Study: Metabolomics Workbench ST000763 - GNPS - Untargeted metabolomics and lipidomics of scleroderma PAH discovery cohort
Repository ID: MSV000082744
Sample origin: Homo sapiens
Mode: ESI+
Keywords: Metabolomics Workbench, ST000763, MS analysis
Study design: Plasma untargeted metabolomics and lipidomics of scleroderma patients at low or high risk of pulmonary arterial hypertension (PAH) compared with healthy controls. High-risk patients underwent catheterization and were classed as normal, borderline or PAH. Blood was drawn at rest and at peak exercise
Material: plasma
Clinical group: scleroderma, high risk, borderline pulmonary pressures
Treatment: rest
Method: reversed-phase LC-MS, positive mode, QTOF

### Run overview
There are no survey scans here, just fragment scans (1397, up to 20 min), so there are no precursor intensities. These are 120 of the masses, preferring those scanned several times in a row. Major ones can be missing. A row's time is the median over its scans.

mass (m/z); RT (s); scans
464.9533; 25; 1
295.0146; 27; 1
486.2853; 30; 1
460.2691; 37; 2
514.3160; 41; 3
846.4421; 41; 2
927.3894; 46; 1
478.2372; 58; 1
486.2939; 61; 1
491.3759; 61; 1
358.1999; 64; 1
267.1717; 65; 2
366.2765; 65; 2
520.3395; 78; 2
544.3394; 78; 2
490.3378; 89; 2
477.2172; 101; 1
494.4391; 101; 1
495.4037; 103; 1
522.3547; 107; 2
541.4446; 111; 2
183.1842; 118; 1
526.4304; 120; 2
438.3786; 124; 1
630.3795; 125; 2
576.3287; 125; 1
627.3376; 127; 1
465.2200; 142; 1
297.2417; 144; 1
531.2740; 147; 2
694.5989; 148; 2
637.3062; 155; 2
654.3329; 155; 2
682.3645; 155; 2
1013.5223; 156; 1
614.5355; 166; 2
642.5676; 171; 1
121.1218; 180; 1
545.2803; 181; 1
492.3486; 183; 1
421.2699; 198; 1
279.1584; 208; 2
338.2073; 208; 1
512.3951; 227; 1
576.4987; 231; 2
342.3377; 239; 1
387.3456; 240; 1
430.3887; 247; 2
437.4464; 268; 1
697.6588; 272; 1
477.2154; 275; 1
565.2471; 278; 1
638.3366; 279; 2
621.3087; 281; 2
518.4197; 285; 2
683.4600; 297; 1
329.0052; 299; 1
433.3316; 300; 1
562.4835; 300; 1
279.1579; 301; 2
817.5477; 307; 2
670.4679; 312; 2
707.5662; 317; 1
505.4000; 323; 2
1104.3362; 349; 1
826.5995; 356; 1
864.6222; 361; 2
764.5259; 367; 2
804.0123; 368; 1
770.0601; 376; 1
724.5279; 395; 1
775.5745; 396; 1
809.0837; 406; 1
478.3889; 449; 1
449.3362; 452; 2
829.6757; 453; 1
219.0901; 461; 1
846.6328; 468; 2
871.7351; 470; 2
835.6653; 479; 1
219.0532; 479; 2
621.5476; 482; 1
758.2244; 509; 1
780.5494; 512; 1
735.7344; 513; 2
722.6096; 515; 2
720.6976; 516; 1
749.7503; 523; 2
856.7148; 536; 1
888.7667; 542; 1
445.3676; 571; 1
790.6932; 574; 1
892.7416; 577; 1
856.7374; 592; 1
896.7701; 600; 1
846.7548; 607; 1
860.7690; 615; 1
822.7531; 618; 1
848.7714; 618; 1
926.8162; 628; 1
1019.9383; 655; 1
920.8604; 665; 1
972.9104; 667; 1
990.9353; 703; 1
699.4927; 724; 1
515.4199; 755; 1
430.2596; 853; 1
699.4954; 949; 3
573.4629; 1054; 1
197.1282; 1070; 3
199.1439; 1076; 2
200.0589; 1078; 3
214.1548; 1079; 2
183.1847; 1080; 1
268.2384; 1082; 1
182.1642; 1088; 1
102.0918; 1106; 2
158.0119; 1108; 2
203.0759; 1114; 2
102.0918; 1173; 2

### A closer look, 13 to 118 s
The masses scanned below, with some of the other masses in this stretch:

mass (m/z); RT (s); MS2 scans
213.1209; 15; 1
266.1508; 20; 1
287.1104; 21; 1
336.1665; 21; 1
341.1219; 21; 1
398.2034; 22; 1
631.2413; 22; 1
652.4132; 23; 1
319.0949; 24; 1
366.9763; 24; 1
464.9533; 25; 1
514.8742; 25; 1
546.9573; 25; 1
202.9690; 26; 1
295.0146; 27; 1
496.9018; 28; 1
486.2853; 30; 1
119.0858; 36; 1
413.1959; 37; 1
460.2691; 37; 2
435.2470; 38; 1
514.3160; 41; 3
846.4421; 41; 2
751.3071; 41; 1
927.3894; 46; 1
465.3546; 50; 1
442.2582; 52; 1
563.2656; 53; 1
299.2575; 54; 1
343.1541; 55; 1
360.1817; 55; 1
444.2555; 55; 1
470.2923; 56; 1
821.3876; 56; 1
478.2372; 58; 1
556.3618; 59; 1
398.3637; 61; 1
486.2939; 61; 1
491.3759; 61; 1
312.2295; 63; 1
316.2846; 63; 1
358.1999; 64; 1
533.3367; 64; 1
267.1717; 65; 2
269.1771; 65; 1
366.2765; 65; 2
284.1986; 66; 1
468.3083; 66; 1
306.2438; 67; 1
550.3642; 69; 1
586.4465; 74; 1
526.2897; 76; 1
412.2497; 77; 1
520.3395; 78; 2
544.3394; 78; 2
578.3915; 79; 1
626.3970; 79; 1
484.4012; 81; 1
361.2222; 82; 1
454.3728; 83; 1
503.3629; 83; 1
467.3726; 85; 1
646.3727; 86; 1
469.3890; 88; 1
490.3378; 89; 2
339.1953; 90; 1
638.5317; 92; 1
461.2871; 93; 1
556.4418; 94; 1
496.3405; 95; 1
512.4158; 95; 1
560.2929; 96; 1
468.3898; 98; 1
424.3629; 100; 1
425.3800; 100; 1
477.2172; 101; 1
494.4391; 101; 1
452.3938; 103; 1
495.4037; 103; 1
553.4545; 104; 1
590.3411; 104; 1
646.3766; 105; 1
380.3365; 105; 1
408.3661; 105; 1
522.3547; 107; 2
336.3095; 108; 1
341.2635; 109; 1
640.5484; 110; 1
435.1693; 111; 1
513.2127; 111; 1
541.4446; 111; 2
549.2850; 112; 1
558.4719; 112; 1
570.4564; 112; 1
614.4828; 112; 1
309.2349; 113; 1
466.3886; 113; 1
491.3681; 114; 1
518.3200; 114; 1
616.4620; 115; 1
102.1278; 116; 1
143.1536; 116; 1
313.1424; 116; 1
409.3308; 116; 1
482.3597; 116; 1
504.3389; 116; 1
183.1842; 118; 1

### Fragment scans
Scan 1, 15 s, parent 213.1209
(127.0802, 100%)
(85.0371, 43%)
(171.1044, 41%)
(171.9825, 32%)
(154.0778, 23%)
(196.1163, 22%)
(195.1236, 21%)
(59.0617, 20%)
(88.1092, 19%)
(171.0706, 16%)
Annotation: No confident match or formula.

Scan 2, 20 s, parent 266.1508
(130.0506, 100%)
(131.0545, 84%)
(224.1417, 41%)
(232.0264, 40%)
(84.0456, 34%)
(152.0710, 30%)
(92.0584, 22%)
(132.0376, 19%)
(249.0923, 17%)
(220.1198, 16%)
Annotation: Losses from the precursor: C2H2O to 224.1417. By mass alone: 130.0506 C5H8NO3+.

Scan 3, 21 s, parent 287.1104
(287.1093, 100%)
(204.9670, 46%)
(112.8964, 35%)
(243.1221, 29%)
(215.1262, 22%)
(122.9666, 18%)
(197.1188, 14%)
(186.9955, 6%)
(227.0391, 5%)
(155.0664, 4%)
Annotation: Ion formula C11H20NaO7+; adduct and structure open. A better scan would help confirm this.

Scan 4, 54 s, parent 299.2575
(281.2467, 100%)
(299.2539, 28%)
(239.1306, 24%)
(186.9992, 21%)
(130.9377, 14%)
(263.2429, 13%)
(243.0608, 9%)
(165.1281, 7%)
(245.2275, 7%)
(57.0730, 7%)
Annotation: Ion formula C18H35O3+; adduct and structure open. Another ion of the same compound would help confirm this.
Peak assignments: 281.2467 = C18H33O2+ (H2O lost); 245.2275 = C18H29+ (3 H2O lost)

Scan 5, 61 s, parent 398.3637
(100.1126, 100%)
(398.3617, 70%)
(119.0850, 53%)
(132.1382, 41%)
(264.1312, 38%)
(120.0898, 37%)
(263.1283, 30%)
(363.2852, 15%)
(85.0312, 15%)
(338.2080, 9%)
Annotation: Ion formula C24H48NO3+; adduct and structure open.
Peak assignments: 398.3617 = C24H48NO3+ (precursor); 132.1382 = C7H18NO+; 119.0850 = C9H11+; 100.1126 = C6H14N+

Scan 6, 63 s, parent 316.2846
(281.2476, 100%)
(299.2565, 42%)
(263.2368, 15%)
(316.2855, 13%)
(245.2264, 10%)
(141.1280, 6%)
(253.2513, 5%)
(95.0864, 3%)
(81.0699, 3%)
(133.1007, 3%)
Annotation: Likely formula C18H34O3 ([M+NH4]+, ion C18H38NO3+). Likely class: Fatty Acyls.
Candidates for C18H34O3 [M+NH4]+, with the chance of each: 10-Oxooctadecanoic acid, CCCCCCCCC(=O)CCCCCCCCC(=O)O, p=0.19; FA 18:1+1O, CCCCCCCCC1OC1CCCCCCCC(=O)O, p=0.13; 9-Oxooctadecanoic acid, CCCCCCCCCC(=O)CCCCCCCC(=O)O, p=0.10; 8-oxo-octadecanoic acid, CCCCCCCCCCC(=O)CCCCCCC(=O)O, p=0.03; 12-Oxooctadecanoic acid, CCCCCCC(=O)CCCCCCCCCCC(=O)O, p=0.03; other, p=0.52
Peak assignments: 316.2855 = C18H38NO3+ (precursor); 281.2476 = C18H33O2+ (H2O + NH3 lost); 263.2368 = C18H31O+ (2 H2O + NH3 lost); 253.2513 = C17H33O+ (CH5NO2 lost); 245.2264 = C18H29+; 141.1280 = C9H17O+

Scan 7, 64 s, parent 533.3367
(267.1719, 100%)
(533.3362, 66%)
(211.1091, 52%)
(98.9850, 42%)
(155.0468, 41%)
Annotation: Ion formula C24H55O8P2+; adduct and structure open. Likely class: Organic phosphoric acids and derivatives.
Peak assignments: 533.3362 = C24H55O8P2+ (precursor); 267.1719 = C12H28O4P+; 211.1091 = C8H20O4P+; 155.0468 = C4H12O4P+; 98.9850 = H4O4P+

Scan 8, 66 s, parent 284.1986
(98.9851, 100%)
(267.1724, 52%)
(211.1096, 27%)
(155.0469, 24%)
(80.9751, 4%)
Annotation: [M+NH4]+ of C12H27O4P: Tributyl phosphate, CCCCOP(=O)(OCCCC)OCCCC. Likely class: Organic phosphoric acids and derivatives.
Candidates for C12H27O4P [M+NH4]+, with the chance of each: Tributyl phosphate, CCCCOP(=O)(OCCCC)OCCCC, p=0.96; other, p=0.04
Peak assignments: 267.1724 = C12H28O4P+ (NH3 lost); 211.1096 = C8H20O4P+ from *OP(=O)(OCCCC)OCCCC; 155.0469 = C4H12O4P+; 98.9851 = H4O4P+

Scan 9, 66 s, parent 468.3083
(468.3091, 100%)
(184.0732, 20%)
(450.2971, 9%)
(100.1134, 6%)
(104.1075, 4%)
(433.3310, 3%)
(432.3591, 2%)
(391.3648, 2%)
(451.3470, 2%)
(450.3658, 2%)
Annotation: Fragments are those of a lysophosphatidylcholine. Mass fits LPC 14:0, C22H46NO7P, as [M+H]+. Branching and the place of the chain on the backbone are not determined.
Peak assignments: 468.3091 = C22H47NO7P+ (precursor); 450.2971 = C22H45NO6P+ (H2O lost); 184.0732 = C5H15NO4P+; 104.1075 = C5H14NO+

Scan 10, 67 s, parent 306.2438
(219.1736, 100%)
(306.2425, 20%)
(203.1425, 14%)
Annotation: Ion formula C19H32NO2+; adduct and structure open. Likely class: Benzene and substituted derivatives.
Peak assignments: 306.2425 = C19H32NO2+ (precursor); 219.1736 = C15H23O+ (C4H9NO lost); 203.1425 = C14H19O+

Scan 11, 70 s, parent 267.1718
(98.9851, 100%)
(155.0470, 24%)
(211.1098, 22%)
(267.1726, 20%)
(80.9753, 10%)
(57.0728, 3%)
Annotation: Elutes with scan 8, and the two masses fit one molecule, C12H27O4P, as [M+NH4]+ there and [M+H]+ here. [M+H]+ of C12H27O4P: Tributyl phosphate, CCCCOP(=O)(OCCCC)OCCCC. Likely class: Organic phosphoric acids and derivatives.
Candidates for C12H27O4P [M+H]+, with the chance of each: Tributyl phosphate, CCCCOP(=O)(OCCCC)OCCCC, p=0.92; other, p=0.08
Peak assignments: 267.1726 = C12H28O4P+ (precursor); 211.1098 = C8H20O4P+ from *OP(=O)(OCCCC)OCCCC; 155.0470 = C4H12O4P+; 98.9851 = H4O4P+

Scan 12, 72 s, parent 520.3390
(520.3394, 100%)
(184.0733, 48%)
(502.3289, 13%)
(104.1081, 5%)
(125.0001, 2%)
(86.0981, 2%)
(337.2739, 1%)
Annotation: Level 3: LPC 18:2 | C26H50NO7P | [M+H]+. Double-bond position and branching are not determined.
Peak assignments: 520.3394 = C26H51NO7P+ (precursor); 502.3289 = C26H49NO6P+ (H2O lost); 184.0733 = C5H15NO4P+; 125.0001 = C2H6O4P+; 104.1081 = C5H14NO+

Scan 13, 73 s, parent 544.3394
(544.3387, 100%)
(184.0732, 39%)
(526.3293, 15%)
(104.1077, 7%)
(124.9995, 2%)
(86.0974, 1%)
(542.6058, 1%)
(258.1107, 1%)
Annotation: lysophosphatidylcholine; LPC 20:4; C28H50NO7P; [M+H]+. Double-bond position and branching are not determined.
Peak assignments: 544.3387 = C28H51NO7P+ (precursor); 526.3293 = C28H49NO6P+ (H2O lost); 184.0732 = C5H15NO4P+; 124.9995 = C2H6O4P+; 104.1077 = C5H14NO+

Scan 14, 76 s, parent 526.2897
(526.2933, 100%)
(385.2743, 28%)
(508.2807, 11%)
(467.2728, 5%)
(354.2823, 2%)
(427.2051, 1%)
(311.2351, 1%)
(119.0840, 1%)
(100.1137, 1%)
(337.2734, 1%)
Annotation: Fragments are those of a lysophosphatidylethanolamine. Mass fits LPE 22:6, C27H44NO7P, as [M+H]+.
Peak assignments: 526.2933 = C27H45NO7P+ (precursor); 508.2807 = C27H43NO6P+ (H2O lost); 385.2743 = C25H37O3+

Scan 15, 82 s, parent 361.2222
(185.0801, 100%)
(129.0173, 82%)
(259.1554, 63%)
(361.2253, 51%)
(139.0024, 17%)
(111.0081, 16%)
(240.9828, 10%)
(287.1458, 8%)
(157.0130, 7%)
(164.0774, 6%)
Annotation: [M+H]+, C18H32O7, CCCCOC(=O)CC(O)(CC(=O)OCCCC)C(=O)OCCCC, Tributyl citrate [level 2] No standard was run, so an isomer is possible. (Organic acids and derivatives / Carboxylic acids and derivatives).
Peak assignments: 361.2253 = C18H33O7+ (precursor); 259.1554 = C13H23O5+; 185.0801 = C9H13O4+; 157.0130 = C6H5O5+; 111.0081 = C5H3O3+

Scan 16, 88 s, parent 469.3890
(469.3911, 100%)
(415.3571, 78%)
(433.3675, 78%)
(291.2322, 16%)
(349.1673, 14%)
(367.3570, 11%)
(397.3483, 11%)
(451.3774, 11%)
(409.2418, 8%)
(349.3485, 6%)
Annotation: Ion formula C28H53O5+; adduct and structure open.
Peak assignments: 469.3911 = C28H53O5+ (precursor); 451.3774 = C28H51O4+ (H2O lost); 433.3675 = C28H49O3+ (2 H2O lost); 415.3571 = C28H47O2+ (3 H2O lost); 397.3483 = C28H45O+; 367.3570 = C24H47O2+; 349.3485 = C24H45O+

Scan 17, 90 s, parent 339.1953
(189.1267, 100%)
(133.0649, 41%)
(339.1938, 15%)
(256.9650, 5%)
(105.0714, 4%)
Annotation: Ion formula C22H27O3+; adduct and structure open.
Peak assignments: 339.1938 = C22H27O3+ (precursor); 189.1267 = C13H17O+; 133.0649 = C9H9O+

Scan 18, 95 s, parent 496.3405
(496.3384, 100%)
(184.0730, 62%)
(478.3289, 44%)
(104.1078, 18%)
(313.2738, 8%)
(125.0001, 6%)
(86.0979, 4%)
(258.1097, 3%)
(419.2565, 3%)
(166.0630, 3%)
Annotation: Level 3: LPC 16:0 | C24H50NO7P | [M+H]+.
Peak assignments: 496.3384 = C24H51NO7P+ (precursor); 478.3289 = C24H49NO6P+ (H2O lost); 419.2565 = C21H40O6P+; 313.2738 = C19H37O3+; 258.1097 = C8H21NO6P+; 184.0730 = C5H15NO4P+; 166.0630 = C5H13NO3P+; 125.0001 = C2H6O4P+; 104.1078 = C5H14NO+

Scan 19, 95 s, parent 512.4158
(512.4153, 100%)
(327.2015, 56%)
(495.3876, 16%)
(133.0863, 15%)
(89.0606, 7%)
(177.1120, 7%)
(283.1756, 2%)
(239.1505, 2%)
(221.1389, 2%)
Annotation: Likely formula C26H54O8 ([M+NH4]+, ion C26H58NO8+). Likely class: Organooxygen compounds.
Candidates for C26H54O8 [M+NH4]+, with the chance of each: Dodecylheptaglycol, CCCCCCCCCCCCOCCOCCOCCOCCOCCOCCOCCO, p=0.18; CCCCCCCCCCC(C)OCCOCCOCCOCCOCCOCCOCCO (in silico), p=0.07; CCCCCCCC(CCCC)OCCOCCOCCOCCOCCOCCOCCO, p=0.06; other, p=0.69
Peak assignments: 512.4153 = C26H58NO8+ (precursor); 495.3876 = C26H55O8+ (NH3 lost); 327.2015 = C14H31O8+; 177.1120 = C8H17O4+; 133.0863 = C6H13O3+; 89.0606 = C4H9O2+

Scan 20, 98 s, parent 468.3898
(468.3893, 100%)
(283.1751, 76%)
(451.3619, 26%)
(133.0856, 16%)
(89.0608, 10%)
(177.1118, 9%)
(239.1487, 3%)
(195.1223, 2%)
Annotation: Likely formula C24H50O7 ([M+NH4]+, ion C24H54NO7+). Likely class: Organooxygen compounds.
Candidates for C24H50O7 [M+NH4]+, with the chance of each: Hexaethylene glycol monododecyl ether, CCCCCCCCCCCCOCCOCCOCCOCCOCCOCCO, p=0.45; CCCCCCCCCCC(C)OCCOCCOCCOCCOCCOCCO (in silico), p=0.04; CCCCCCCC(CCCC)OCCOCCOCCOCCOCCOCCO, p=0.03; other, p=0.48
Peak assignments: 468.3893 = C24H54NO7+ (precursor); 451.3619 = C24H51O7+ (NH3 lost); 283.1751 = C12H27O7+

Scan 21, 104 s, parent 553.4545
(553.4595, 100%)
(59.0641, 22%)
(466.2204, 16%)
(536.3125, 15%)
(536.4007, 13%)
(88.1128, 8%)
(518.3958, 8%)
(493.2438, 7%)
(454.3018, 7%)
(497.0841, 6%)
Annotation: By mass alone: 88.1128 C5H14N+.

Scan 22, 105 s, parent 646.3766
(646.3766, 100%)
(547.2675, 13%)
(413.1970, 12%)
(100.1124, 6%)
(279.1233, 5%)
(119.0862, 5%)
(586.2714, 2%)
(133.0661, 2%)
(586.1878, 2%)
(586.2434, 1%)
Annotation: By mass alone: 119.0862 C9H11+, 100.1124 C6H14N+.

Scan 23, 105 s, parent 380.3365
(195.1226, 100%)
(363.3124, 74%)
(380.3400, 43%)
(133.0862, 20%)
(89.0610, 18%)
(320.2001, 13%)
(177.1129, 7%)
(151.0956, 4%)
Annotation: [M+NH4]+ of C20H42O5; probably 3,6,9,12-Tetraoxatetracosan-1-ol, CCCCCCCCCCCCOCCOCCOCCOCCO or a near isomer. Likely class: Organooxygen compounds.
Peak assignments: 380.3400 = C20H46NO5+ (precursor); 363.3124 = C20H43O5+ (NH3 lost); 195.1226 = C8H19O5+

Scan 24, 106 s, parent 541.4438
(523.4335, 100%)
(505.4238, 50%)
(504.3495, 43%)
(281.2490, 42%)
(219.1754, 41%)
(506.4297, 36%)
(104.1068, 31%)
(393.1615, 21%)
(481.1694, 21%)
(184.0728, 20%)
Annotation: Losses from the precursor: H2O to 523.4335, 2 H2O to 505.4238. By mass alone: 104.1068 C5H14NO+.

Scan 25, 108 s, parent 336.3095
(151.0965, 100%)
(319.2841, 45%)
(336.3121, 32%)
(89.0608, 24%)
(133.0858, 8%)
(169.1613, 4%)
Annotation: [M+NH4]+ of C18H38O4; probably Triethylene Glycol Monododecyl Ether, CCCCCCCCCCCCOCCOCCOCCO or a near isomer.
Peak assignments: 336.3121 = C18H42NO4+ (precursor); 319.2841 = C18H39O4+ (NH3 lost); 151.0965 = C6H15O4+

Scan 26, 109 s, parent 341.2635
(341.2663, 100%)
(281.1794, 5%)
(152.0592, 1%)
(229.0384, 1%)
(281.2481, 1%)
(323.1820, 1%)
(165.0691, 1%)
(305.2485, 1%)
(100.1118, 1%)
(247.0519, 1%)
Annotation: Elutes with scan 25, and the two masses fit one molecule, C18H38O4, as [M+NH4]+ there and [M+Na]+ here. The ion is then C18H38NaO4+.

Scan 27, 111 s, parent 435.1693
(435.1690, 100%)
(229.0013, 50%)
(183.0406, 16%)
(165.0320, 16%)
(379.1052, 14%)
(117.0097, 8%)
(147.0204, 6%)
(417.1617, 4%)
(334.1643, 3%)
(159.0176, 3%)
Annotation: Likely formula C19H32O7P2 ([M+H]+, ion C19H33O7P2+).

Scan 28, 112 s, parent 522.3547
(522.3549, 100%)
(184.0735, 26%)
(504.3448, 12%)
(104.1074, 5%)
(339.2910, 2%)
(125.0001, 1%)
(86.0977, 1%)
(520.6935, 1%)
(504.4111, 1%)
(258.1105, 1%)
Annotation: LPC 18:1, C26H52NO7P, [M+H]+; lysophosphatidylcholine by its class-specific fragments. Double-bond position and branching are not determined.
Peak assignments: 522.3549 = C26H53NO7P+ (precursor); 504.3448 = C26H51NO6P+ (H2O lost); 339.2910 = C21H39O3+; 184.0735 = C5H15NO4P+; 125.0001 = C2H6O4P+; 104.1074 = C5H14NO+

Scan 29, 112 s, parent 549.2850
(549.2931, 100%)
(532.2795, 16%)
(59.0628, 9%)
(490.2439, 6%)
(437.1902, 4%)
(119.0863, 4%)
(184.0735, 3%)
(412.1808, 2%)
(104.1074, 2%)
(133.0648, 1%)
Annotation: By mass alone: 119.0863 C9H11+, 104.1074 C5H14NO+.

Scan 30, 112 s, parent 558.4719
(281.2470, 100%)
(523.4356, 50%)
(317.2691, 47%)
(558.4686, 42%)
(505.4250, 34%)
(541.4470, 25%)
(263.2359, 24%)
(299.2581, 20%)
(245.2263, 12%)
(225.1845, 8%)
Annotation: Tentative composition C32H64NO6+.
Peak assignments: 558.4686 = C32H64NO6+ (precursor); 541.4470 = C32H61O6+ (NH3 lost); 523.4356 = C32H59O5+ (H2O + NH3 lost); 505.4250 = C32H57O4+ (2 H2O + NH3 lost); 317.2691 = C18H37O4+; 299.2581 = C18H35O3+; 281.2470 = C18H33O2+; 263.2359 = C18H31O+; 245.2263 = C18H29+; 225.1845 = C14H25O2+

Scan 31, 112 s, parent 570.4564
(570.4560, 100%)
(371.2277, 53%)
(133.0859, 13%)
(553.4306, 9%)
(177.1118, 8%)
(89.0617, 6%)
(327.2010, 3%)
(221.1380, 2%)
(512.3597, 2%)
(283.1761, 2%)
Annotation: Likely formula C29H60O9 ([M+NH4]+, ion C29H64NO9+). Likely class: Organooxygen compounds.
Candidates for C29H60O9 [M+NH4]+, with the chance of each: CCCCCCCCCCCC(C)OCCOCCOCCOCCOCCOCCOCCOCCO, p=0.23; CCCCCCCCCCCCCOCCOCCOCCOCCOCCOCCOCCOCCO, p=0.06; CCCCCCC(CCCCCC)OCCOCCOCCOCCOCCOCCOCCOCCO (in silico), p=0.03; other, p=0.68
Peak assignments: 570.4560 = C29H64NO9+ (precursor); 553.4306 = C29H61O9+ (NH3 lost); 371.2277 = C16H35O9+; 327.2010 = C14H31O8+; 283.1761 = C12H27O7+; 221.1380 = C10H21O5+; 177.1118 = C8H17O4+; 133.0859 = C6H13O3+

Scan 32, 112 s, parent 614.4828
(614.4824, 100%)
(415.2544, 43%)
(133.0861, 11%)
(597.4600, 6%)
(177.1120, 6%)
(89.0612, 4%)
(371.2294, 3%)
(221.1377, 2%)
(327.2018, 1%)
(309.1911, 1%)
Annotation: Likely formula C31H64O10 ([M+NH4]+, ion C31H68NO10+).
Candidates for C31H64O10 [M+NH4]+, with the chance of each: CCCCCCCCCCCCCOCCOCCOCCOCCOCCOCCOCCOCCOCCO, p=0.05; CCCCCCCC(CCCCC)OCCOCCOCCOCCOCCOCCOCCOCCOCCO, p=0.05; CCCCCCCCCCCC(C)OCCOCCOCCOCCOCCOCCOCCOCCOCCO (in silico), p=0.03; other, p=0.87
Peak assignments: 614.4824 = C31H68NO10+ (precursor); 597.4600 = C31H65O10+ (NH3 lost); 415.2544 = C18H39O10+; 371.2294 = C16H35O9+; 221.1377 = C10H21O5+; 177.1120 = C8H17O4+; 133.0861 = C6H13O3+

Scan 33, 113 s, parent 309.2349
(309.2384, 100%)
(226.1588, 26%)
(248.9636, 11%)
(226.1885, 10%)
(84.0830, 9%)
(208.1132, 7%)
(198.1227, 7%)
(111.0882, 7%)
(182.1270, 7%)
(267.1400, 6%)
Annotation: Unknown.

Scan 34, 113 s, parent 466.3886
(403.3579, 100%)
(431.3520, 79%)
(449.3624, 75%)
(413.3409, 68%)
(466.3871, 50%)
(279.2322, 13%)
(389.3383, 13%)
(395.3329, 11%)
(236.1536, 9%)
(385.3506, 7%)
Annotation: Ion formula C28H52NO4+; adduct and structure open.
Peak assignments: 466.3871 = C28H52NO4+ (precursor); 449.3624 = C28H49O4+ (NH3 lost); 431.3520 = C28H47O3+ (H2O + NH3 lost); 413.3409 = C28H45O2+ (2 H2O + NH3 lost); 403.3579 = C27H47O2+ (CH5NO2 lost); 395.3329 = C28H43O+; 279.2322 = C18H31O2+

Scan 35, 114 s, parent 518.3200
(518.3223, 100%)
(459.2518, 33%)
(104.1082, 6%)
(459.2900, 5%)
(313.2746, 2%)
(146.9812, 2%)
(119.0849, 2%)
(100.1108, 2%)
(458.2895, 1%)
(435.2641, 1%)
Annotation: Level 3: C24H50NO7P | [M+Na]+ | LPC 16:0 or isomer.
Peak assignments: 518.3223 = C24H50NNaO7P+ (precursor); 459.2518 = C21H41NaO7P+ (C3H9N lost); 313.2746 = C19H37O3+; 146.9812 = C2H5NaO4P+; 104.1082 = C5H14NO+

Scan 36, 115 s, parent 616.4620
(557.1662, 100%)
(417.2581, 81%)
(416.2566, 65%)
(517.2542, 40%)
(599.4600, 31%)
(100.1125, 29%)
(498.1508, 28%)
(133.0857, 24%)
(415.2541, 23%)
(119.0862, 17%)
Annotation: By mass alone: 119.0862 C9H11+, 100.1125 C6H14N+.

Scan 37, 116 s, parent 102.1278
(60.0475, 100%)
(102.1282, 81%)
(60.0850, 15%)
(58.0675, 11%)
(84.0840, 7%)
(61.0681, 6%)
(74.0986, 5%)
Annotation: Tentative composition C6H16N+.

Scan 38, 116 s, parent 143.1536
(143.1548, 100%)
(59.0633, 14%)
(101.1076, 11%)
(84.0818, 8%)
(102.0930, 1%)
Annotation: Likely formula C8H18N2 ([M+H]+, ion C8H19N2+).
Candidates for C8H18N2 [M+H]+, with the chance of each: N,N'-di(propan-2-yl)ethene-1,2-diamine, CC(C)NC=CNC(C)C, p=0.06; N,N'-di(propan-2-yl)ethanimidamide, CC(=NC(C)C)NC(C)C, p=0.06; other, p=0.88
Peak assignments: 143.1548 = C8H19N2+ (precursor); 101.1076 = C5H13N2+ (C3H6 lost); 84.0818 = C5H10N+ (C3H9N lost)

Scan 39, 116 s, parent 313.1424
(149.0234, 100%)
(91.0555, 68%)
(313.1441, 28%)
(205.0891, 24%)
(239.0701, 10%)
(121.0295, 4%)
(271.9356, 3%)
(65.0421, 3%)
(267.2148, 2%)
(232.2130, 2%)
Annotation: Tentative composition C19H21O4+. The call may need more than this one scan.
Candidates for C19H20O4 [M+H]+, with the chance of each: Benzyl butyl phthalate, CCCCOC(=O)c1ccccc1C(=O)OCc1ccccc1, p=0.48; other, p=0.52
Peak assignments: 313.1441 = C19H21O4+ (precursor); 239.0701 = C15H11O3+ (C4H10O lost); 149.0234 = C8H5O3+

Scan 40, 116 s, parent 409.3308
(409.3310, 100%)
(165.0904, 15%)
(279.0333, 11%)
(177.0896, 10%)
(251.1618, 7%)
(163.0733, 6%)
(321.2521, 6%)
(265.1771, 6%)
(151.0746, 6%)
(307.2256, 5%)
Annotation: No annotation.

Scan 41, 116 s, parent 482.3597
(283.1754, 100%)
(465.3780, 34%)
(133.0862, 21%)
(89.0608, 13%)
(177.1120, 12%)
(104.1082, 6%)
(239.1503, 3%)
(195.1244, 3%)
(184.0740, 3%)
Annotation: Tentative composition C24H53NO6P+.

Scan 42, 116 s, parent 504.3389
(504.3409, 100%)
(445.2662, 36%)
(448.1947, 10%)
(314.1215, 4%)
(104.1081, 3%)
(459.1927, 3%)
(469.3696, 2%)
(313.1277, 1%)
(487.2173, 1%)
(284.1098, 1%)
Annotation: Losses from the precursor: C3H9N to 445.2662. By mass alone: 104.1081 C5H14NO+.

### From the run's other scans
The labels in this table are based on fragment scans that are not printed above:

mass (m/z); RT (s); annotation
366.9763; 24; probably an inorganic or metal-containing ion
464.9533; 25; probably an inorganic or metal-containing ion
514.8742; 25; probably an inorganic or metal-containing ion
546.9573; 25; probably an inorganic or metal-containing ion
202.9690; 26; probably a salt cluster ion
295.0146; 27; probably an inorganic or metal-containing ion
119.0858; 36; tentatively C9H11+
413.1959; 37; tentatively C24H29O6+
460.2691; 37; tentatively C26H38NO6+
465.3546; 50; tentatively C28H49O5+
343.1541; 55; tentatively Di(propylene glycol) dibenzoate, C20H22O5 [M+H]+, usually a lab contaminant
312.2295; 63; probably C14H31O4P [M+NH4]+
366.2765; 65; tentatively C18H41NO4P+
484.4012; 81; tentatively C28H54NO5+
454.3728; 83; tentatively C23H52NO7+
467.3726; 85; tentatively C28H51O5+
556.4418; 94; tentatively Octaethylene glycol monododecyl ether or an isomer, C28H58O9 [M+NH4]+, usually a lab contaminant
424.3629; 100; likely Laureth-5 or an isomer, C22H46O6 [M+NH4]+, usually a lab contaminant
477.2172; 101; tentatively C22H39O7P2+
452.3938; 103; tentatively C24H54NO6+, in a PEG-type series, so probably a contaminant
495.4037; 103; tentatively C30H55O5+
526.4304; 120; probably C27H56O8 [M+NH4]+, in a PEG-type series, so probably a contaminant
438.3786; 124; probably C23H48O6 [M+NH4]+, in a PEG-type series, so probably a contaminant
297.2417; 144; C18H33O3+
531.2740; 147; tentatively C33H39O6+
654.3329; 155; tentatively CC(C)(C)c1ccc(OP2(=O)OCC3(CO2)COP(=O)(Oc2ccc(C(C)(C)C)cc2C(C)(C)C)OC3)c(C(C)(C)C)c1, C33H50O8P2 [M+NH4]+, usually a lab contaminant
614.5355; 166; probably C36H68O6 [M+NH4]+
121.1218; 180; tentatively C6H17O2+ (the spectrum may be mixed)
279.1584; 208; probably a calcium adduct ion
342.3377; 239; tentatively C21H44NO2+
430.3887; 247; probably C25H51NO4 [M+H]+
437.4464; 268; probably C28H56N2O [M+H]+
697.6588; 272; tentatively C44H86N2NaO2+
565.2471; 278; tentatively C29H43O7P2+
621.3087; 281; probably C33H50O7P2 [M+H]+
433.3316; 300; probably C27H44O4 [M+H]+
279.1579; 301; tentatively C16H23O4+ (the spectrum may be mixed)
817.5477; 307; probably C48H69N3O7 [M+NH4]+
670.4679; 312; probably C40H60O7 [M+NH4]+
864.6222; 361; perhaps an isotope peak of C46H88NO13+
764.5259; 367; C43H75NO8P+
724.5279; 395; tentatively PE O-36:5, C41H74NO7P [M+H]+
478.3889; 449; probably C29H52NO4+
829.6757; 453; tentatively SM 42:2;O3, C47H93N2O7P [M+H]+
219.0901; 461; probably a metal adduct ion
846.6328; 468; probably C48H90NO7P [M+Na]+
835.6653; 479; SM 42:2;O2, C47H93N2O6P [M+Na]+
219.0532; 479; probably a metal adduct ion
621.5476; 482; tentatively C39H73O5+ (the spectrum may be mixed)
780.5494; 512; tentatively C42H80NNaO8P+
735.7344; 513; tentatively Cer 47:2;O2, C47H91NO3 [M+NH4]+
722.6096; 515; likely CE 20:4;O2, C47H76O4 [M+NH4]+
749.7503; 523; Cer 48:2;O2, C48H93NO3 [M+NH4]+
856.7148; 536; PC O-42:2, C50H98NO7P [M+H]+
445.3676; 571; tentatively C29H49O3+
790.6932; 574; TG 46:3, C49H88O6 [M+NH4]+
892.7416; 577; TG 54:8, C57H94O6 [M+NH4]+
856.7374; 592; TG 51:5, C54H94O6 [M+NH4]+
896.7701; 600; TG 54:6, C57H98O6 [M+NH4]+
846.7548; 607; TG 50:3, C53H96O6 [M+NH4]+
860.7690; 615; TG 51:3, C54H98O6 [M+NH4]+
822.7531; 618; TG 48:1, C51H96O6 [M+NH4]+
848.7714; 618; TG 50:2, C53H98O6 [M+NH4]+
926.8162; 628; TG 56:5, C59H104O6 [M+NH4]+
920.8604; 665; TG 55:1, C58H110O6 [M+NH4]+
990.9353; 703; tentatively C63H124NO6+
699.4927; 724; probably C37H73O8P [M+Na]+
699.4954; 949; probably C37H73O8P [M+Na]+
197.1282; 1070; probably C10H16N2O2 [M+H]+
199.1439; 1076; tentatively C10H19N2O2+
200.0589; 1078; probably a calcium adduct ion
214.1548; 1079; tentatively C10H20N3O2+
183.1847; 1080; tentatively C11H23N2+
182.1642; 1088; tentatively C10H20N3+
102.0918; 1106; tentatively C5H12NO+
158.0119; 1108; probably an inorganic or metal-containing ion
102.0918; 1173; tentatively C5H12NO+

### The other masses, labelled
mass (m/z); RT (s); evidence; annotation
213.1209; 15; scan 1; no label
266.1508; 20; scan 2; no label
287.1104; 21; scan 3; probably C11H20NaO7+
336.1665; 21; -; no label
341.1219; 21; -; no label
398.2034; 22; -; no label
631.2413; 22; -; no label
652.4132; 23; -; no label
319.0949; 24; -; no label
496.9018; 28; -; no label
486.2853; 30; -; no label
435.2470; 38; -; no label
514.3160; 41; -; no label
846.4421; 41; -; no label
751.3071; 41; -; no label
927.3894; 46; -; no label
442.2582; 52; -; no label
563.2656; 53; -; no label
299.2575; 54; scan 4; probably C18H35O3+
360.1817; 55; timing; probably [M+NH4]+ of the molecule that gives 343.1541 (tentatively Di(propylene glycol) dibenzoate), usually a lab contaminant
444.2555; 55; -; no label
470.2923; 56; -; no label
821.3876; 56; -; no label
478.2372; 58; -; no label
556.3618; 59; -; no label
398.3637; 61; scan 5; C24H48NO3+
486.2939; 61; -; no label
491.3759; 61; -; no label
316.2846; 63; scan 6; probably C18H34O3 [M+NH4]+
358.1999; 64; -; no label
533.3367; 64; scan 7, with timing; probably [2M+H]+ of the molecule that gives 267.1717 (Tributyl phosphate), usually a lab contaminant
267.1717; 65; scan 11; Tributyl phosphate, C12H27O4P [M+H]+, usually a lab contaminant
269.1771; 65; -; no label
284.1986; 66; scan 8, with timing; probably [M+NH4]+ of the molecule that gives 267.1717 (Tributyl phosphate), usually a lab contaminant
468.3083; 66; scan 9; LPC 14:0, C22H46NO7P [M+H]+
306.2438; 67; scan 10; C19H32NO2+
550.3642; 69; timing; probably [2M+NH4]+ of the molecule that gives 267.1717 (Tributyl phosphate), usually a lab contaminant
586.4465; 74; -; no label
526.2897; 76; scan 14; LPE 22:6, C27H44NO7P [M+H]+
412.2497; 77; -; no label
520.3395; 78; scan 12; LPC 18:2, C26H50NO7P [M+H]+
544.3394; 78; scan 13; LPC 20:4, C28H50NO7P [M+H]+
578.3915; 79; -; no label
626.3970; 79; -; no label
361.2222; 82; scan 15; putatively Tributyl citrate, C18H32O7 [M+H]+, usually a lab contaminant
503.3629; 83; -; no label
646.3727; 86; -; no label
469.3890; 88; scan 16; C28H53O5+
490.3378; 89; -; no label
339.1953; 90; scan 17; C22H27O3+
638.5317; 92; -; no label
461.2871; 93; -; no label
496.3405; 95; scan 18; LPC 16:0, C24H50NO7P [M+H]+
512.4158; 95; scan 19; probably C26H54O8 [M+NH4]+, in a PEG-type series, so probably a contaminant
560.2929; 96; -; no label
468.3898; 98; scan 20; probably C24H50O7 [M+NH4]+, in a PEG-type series, so probably a contaminant
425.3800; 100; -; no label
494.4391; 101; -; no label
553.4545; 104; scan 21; no label
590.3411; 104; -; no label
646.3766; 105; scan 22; no label
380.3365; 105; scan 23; likely 3,6,9,12-Tetraoxatetracosan-1-ol or an isomer, C20H42O5 [M+NH4]+, usually a lab contaminant
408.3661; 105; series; probably an ethoxylated polymer, one of a series with steps of C2H4O
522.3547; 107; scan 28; LPC 18:1, C26H52NO7P [M+H]+
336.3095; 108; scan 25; likely Triethylene Glycol Monododecyl Ether or an isomer, C18H38O4 [M+NH4]+, usually a lab contaminant
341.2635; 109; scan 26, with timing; probably [M+Na]+ of the molecule that gives 336.3095 (likely Triethylene Glycol Monododecyl Ether or an isomer), usually a lab contaminant
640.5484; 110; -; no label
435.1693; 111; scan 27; probably C19H32O7P2 [M+H]+
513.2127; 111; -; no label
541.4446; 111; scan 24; no label
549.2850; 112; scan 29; no label
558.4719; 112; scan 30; tentatively C32H64NO6+
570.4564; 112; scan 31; probably C29H60O9 [M+NH4]+, in a PEG-type series, so probably a contaminant
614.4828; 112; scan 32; probably C31H64O10 [M+NH4]+, in a PEG-type series, so probably a contaminant
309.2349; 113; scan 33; no label
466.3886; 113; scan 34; C28H52NO4+
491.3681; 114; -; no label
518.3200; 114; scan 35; tentatively LPC 16:0 or an isomer, C24H50NO7P [M+Na]+
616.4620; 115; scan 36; no label
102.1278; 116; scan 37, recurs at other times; tentatively C6H16N+ (perhaps background, or a peak's tail)
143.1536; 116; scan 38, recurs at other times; probably C8H18N2 [M+H]+ (perhaps background, or a peak's tail)
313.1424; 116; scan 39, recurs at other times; tentatively C19H21O4+ (perhaps background, or a peak's tail)
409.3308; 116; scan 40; no label
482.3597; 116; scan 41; tentatively C24H53NO6P+
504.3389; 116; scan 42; no label
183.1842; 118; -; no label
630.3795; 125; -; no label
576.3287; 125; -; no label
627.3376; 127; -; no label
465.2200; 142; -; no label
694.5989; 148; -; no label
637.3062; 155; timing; probably [M+H]+ of the molecule that gives 654.3329 (C33H50O8P2), usually a lab contaminant
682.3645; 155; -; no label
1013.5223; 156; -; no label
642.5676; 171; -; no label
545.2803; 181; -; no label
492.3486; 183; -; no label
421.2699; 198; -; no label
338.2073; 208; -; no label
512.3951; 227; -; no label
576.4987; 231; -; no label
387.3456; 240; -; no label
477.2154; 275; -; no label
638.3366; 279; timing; probably [M+NH4]+ of the molecule that gives 621.3087 (C33H50O7P2)
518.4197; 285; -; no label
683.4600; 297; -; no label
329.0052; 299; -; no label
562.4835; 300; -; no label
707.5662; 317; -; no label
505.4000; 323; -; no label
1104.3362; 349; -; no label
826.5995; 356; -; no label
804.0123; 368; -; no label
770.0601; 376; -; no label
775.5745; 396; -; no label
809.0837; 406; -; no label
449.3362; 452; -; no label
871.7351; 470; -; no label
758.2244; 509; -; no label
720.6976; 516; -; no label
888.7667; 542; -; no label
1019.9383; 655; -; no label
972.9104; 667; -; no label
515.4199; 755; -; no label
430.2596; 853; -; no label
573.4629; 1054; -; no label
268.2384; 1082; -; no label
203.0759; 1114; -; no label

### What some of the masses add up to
- At 55 s, 2 masses probably come from one molecule, tentatively Di(propylene glycol) dibenzoate (C20H22O5), usually a lab contaminant: 343.1541 [M+H]+ and 360.1817 [M+NH4]+.
- At 65 s, 4 masses probably come from one molecule, Tributyl phosphate (C12H27O4P), usually a lab contaminant: 267.1717 [M+H]+, 284.1986 [M+NH4]+, 533.3367 [2M+H]+ and 550.3642 [2M+NH4]+.
- At 108 s, 2 masses probably come from one molecule, likely Triethylene Glycol Monododecyl Ether or an isomer (C18H38O4), usually a lab contaminant: 336.3095 [M+NH4]+ and 341.2635 [M+Na]+.
- At 155 s, 2 masses probably come from one molecule, tentatively CC(C)(C)c1ccc(OP2(=O)OCC3(CO2)COP(=O)(Oc2ccc(C(C)(C)C)cc2C(C)(C)C)OC3)c(C(C)(C)C)c1 (C33H50O8P2), usually a lab contaminant: 654.3329 [M+NH4]+ and 637.3062 [M+H]+.
- At 281 s, 2 masses probably come from one molecule, C33H50O7P2: 621.3087 [M+H]+ and 638.3366 [M+NH4]+.